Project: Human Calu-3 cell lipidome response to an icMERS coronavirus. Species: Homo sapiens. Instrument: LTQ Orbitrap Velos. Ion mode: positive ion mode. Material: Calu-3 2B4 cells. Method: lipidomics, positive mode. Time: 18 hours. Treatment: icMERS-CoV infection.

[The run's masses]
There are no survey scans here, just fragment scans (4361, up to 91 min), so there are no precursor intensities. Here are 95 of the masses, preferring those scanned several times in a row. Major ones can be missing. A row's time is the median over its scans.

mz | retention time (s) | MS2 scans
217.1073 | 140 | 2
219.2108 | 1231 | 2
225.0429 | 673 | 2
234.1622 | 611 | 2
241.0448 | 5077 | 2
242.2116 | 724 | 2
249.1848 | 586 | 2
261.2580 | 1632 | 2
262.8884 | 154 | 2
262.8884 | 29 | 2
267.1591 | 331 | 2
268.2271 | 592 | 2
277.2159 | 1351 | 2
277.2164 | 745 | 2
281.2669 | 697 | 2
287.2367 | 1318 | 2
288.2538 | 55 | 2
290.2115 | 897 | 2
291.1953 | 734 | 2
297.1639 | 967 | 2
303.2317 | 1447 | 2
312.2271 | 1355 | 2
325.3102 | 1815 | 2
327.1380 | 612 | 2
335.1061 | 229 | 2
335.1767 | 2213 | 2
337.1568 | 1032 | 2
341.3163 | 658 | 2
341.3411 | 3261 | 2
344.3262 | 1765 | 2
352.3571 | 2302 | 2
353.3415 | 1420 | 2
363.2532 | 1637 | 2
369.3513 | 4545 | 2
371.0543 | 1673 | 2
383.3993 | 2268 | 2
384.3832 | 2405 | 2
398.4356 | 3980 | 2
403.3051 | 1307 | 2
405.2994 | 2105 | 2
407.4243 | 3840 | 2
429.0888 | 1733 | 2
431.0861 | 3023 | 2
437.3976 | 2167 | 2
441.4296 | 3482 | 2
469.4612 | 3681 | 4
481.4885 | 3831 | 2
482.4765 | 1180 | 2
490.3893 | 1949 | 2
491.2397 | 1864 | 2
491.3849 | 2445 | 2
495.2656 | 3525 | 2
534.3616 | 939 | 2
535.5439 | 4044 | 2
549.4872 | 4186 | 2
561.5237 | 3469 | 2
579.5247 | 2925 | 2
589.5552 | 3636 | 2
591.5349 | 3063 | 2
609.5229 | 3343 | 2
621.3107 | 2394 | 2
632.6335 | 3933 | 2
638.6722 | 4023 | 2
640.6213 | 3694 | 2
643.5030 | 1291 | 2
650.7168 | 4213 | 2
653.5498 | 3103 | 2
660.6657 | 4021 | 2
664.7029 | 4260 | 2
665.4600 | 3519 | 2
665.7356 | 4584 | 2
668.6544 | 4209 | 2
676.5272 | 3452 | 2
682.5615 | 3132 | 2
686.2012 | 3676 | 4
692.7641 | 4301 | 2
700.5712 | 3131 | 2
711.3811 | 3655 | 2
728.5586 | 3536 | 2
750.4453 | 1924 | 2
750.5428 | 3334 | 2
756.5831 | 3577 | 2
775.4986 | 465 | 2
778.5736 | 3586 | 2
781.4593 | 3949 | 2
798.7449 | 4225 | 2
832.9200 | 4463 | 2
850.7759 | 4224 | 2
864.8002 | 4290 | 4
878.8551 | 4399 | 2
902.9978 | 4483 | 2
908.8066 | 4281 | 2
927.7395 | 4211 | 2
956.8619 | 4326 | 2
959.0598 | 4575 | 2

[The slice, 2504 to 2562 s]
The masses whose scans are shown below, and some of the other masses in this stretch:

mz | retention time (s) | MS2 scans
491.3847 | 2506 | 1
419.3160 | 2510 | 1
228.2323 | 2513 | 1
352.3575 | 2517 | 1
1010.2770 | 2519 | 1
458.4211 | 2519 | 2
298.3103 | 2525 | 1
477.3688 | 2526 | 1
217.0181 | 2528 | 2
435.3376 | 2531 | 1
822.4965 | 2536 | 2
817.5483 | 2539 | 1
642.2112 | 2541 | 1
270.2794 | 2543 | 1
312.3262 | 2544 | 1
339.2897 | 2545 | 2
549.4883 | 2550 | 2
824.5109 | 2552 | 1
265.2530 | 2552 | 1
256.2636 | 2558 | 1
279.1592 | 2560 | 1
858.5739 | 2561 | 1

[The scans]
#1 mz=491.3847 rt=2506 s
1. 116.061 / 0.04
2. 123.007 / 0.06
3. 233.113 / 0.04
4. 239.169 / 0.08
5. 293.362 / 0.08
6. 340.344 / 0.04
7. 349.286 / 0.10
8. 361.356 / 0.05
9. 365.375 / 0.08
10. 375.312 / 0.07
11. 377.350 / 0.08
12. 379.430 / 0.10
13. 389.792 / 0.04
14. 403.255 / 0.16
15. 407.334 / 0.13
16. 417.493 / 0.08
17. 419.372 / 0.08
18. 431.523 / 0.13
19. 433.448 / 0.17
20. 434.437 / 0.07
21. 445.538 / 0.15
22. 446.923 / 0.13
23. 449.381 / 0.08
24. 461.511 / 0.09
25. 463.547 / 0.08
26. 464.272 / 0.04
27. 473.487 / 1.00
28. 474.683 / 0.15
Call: Best ion formula, uncertain: C29H51N2O4+. This scan alone may not settle the call. Much of the strong signal is not assigned to this ion.

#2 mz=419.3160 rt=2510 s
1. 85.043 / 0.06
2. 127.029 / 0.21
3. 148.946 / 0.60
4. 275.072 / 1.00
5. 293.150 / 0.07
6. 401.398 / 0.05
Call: Best ion formula, uncertain: C26H43O4+. This scan alone may not settle the call. Much of the strong signal is not assigned to this ion.

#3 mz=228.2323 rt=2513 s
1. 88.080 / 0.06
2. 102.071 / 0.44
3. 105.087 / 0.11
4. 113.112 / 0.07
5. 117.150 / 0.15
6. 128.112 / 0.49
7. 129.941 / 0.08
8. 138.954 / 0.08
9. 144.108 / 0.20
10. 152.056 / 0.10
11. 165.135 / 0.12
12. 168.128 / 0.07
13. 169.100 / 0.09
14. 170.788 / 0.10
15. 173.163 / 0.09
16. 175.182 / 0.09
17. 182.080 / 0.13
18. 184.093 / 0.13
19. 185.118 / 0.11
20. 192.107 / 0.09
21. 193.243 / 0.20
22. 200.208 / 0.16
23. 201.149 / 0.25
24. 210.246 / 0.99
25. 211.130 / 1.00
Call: Best ion formula, uncertain: C14H30NO+. This scan alone may not settle the call. Much of the strong signal is not assigned to this ion.

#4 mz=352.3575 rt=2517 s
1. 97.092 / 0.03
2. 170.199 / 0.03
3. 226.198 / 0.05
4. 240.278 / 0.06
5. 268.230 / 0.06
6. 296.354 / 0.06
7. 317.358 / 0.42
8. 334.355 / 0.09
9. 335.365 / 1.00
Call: The ion is C23H46NO+. This scan alone may not settle the call. Much of the strong signal is not assigned to this ion.

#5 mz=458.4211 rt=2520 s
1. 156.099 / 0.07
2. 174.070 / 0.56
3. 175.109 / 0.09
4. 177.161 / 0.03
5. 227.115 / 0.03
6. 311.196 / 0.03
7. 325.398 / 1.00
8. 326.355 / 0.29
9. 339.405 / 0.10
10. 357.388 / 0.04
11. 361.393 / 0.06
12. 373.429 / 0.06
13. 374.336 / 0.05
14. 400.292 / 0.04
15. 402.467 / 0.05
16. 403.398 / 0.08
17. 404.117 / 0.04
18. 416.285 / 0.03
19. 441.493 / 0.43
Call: The ion is C27H56NO4+. This scan alone may not settle the call. Much of the strong signal is not assigned to this ion.

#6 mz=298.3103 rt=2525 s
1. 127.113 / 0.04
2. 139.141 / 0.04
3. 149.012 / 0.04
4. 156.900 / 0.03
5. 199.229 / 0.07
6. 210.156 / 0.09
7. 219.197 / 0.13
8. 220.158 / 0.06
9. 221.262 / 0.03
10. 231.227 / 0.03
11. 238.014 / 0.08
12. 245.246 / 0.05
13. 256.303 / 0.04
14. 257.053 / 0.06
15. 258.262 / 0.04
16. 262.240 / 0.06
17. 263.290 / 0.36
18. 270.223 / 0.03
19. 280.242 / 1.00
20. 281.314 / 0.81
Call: Best ion formula, uncertain: C19H40NO+.

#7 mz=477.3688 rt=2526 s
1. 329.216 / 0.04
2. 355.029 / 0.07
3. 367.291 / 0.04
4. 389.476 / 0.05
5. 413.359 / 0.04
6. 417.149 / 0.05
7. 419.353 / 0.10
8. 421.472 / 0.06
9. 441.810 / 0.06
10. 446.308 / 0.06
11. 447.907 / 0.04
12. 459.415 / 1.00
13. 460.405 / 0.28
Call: Best ion formula, uncertain: C28H49N2O4+. This scan alone may not settle the call. Much of the strong signal is not assigned to this ion.

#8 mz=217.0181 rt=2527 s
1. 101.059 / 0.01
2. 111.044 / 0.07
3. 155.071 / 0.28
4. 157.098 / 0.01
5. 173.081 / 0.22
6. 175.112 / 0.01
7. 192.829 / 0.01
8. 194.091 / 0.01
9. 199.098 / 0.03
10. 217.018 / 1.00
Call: Small ions: 111.044 C6H7O2+.

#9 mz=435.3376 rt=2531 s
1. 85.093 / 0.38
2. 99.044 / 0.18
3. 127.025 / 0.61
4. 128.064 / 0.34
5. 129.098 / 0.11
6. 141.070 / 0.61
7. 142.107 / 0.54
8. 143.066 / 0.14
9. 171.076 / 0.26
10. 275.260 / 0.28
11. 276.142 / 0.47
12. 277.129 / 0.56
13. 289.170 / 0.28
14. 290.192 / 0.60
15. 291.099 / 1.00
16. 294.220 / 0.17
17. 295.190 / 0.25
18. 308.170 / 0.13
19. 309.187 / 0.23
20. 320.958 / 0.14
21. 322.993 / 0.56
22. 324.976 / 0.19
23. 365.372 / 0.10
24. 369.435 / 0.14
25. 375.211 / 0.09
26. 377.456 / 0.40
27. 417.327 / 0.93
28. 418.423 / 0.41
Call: Precursor loses H2O to 417.327. Small ions: 141.070 C11H9+, 99.044 C5H7O2+.

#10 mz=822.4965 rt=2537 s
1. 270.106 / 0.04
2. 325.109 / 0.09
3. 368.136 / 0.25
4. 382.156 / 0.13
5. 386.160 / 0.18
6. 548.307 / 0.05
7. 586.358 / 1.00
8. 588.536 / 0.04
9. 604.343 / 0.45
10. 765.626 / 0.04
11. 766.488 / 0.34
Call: Best ion formula, uncertain: C44H72NO13+. This scan alone may not settle the call.
Annotated peaks: m/z 368.136 C17H22NO8+; m/z 382.156 C26H22O3+•; m/z 386.160 C21H24NO6+; m/z 548.307 C26H46NO11+; m/z 586.358 C30H52NO10+; m/z 604.343 C30H52O12+•; m/z 766.488 C42H70O12+•

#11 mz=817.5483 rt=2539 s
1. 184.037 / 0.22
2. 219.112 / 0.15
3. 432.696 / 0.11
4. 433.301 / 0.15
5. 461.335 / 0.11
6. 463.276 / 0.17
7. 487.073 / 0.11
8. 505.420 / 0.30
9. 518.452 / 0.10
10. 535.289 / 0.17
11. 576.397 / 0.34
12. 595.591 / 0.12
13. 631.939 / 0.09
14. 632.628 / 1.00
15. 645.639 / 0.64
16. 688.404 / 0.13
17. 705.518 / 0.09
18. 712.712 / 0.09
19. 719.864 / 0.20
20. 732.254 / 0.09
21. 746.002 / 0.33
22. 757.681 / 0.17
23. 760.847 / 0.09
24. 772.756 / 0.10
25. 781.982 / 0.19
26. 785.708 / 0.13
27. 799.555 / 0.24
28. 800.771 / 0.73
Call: Best ion formula, uncertain: C48H73N4O7+. This ion alone may not settle the call. Much of the strong signal is not assigned to this ion.

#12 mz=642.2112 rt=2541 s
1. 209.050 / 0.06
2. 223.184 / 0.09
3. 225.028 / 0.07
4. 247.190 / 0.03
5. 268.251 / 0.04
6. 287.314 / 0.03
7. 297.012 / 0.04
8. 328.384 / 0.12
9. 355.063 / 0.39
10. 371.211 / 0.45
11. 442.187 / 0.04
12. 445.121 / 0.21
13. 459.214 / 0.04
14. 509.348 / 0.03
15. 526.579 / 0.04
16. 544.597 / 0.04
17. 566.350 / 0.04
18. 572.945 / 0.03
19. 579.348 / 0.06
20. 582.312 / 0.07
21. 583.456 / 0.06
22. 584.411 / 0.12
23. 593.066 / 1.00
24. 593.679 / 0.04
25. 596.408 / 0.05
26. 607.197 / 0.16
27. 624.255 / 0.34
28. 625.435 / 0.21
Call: Likely siloxane background ion. This scan alone may not settle the call.

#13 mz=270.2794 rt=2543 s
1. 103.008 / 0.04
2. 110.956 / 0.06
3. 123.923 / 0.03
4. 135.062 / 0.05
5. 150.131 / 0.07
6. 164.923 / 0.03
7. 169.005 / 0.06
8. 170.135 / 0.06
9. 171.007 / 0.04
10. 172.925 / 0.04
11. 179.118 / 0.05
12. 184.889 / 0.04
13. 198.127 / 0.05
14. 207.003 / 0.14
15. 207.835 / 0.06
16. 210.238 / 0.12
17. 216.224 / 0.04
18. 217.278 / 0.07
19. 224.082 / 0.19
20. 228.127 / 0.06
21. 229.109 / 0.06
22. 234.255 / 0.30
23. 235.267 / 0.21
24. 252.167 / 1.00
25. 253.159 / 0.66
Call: Best ion formula, uncertain: C17H36NO+. This scan alone may not settle the call. Much of the strong signal is not assigned to this ion.

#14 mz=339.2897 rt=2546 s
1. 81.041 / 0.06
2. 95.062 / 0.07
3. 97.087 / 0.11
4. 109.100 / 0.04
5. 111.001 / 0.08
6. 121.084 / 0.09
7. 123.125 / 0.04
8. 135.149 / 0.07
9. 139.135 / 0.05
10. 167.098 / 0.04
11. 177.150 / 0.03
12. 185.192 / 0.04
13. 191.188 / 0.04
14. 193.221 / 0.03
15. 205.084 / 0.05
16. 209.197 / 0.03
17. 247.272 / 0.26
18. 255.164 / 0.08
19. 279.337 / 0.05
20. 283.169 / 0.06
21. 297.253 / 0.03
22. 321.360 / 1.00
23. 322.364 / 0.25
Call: Best ion formula, uncertain: C21H39O3+. This scan alone may not settle the call. Much of the strong signal is not assigned to this ion.

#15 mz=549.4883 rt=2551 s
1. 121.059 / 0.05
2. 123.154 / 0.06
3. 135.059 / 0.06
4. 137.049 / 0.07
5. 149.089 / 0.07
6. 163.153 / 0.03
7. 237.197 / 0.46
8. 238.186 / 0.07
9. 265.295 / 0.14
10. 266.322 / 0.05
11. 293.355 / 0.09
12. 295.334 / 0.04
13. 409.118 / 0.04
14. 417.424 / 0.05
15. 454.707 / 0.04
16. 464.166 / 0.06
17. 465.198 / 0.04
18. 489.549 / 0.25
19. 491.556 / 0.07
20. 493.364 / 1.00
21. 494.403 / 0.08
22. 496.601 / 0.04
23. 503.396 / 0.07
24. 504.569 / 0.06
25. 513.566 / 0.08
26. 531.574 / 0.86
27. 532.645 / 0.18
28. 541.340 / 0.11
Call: The ion is C35H65O4+. This scan alone may not settle the call. Much of the strong signal is not assigned to this ion.

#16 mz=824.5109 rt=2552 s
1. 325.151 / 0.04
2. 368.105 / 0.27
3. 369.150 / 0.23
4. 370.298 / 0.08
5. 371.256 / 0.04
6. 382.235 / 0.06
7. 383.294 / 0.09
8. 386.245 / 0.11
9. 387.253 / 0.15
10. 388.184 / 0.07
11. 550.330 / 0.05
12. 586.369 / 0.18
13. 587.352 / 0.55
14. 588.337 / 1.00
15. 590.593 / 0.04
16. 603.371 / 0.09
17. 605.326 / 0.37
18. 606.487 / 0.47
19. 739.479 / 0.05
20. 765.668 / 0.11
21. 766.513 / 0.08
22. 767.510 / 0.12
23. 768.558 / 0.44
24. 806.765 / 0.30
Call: Best ion formula, uncertain: C48H69N3NaO7+. What was isolated is the M+2 isotope of that ion.

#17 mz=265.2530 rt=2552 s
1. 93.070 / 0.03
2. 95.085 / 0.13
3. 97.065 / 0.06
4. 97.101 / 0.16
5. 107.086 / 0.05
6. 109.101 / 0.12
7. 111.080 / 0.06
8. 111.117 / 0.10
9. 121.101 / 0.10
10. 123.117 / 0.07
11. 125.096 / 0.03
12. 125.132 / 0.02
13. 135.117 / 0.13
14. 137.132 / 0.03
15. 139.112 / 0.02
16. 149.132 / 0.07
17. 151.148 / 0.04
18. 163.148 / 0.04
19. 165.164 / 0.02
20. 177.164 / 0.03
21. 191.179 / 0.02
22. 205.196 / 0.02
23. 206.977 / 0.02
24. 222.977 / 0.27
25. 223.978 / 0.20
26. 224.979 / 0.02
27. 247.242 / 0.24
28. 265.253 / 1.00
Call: The ion is C18H33O+. Likely class: Fatty Acyls.
Annotated peaks: m/z 93.070 C7H9+; m/z 95.085 C7H11+; m/z 97.065 C6H9O+; m/z 97.101 C7H13+; m/z 107.086 C8H11+; m/z 109.101 C8H13+; m/z 111.080 C7H11O+; m/z 111.117 C8H15+; m/z 121.101 C9H13+; m/z 123.117 C9H15+; m/z 125.096 C8H13O+; m/z 125.132 C9H17+; m/z 135.117 C10H15+; m/z 137.132 C10H17+; m/z 139.112 C9H15O+; m/z 149.132 C11H17+; m/z 151.148 C11H19+; m/z 163.148 C12H19+; m/z 165.164 C12H21+; m/z 177.164 C13H21+ loss of C5H12O; m/z 191.179 C14H23+ loss of C4H10O; m/z 205.196 C15H25+ loss of C3H8O; m/z 247.242 C18H31+ loss of H2O; m/z 265.253 C18H33O+ (precursor)

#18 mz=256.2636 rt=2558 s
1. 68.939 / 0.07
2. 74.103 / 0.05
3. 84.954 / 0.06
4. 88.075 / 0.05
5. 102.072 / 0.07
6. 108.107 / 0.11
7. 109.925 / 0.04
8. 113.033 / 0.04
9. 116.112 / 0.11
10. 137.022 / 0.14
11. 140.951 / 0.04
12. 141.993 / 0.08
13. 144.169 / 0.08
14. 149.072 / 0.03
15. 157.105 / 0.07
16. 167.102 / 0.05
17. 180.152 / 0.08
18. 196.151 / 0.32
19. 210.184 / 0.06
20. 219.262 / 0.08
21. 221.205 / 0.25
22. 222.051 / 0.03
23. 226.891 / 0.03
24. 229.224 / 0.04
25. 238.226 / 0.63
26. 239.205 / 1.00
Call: Best ion formula, uncertain: C16H34NO+.

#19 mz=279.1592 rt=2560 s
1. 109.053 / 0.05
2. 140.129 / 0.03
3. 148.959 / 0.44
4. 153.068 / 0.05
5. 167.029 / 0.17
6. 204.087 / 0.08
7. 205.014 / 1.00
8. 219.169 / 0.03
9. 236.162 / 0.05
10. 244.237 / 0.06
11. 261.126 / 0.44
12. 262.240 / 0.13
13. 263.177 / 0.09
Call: The ion is C16H23O4+. This scan alone may not settle the call. Much of the strong signal is not assigned to this ion.

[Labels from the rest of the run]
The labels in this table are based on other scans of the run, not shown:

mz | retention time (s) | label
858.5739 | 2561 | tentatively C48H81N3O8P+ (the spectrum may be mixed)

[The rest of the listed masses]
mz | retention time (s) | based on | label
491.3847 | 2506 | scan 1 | tentatively C29H51N2O4+ (the spectrum may be mixed)
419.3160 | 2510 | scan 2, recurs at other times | tentatively C26H43O4+ (the spectrum may be mixed) (perhaps background, or a peak's tail)
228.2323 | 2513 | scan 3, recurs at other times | tentatively C14H30NO+ (the spectrum may be mixed) (perhaps background, or a peak's tail)
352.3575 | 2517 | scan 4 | probably C23H46NO+ (the spectrum may be mixed)
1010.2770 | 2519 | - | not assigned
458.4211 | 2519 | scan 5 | probably C27H56NO4+ (the spectrum may be mixed)
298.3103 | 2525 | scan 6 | tentatively C19H40NO+
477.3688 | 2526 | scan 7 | tentatively C28H49N2O4+ (the spectrum may be mixed)
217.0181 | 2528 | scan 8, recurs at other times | not assigned (perhaps background, or a peak's tail)
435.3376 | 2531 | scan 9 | not assigned
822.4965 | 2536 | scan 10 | tentatively C44H72NO13+
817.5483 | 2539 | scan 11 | tentatively C48H73N4O7+ (the spectrum may be mixed)
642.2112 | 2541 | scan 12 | probably a siloxane background ion
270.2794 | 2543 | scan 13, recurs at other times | tentatively C17H36NO+ (the spectrum may be mixed) (perhaps background, or a peak's tail)
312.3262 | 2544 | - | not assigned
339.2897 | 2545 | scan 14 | tentatively C21H39O3+ (the spectrum may be mixed)
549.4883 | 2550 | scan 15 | probably C35H65O4+ (the spectrum may be mixed)
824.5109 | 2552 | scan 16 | perhaps an isotope peak of C48H69N3NaO7+
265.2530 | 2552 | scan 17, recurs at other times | C18H33O+ (perhaps background, or a peak's tail)
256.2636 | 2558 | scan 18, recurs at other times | tentatively C16H34NO+ (perhaps background, or a peak's tail)
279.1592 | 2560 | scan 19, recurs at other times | probably C16H23O4+ (the spectrum may be mixed) (perhaps background, or a peak's tail)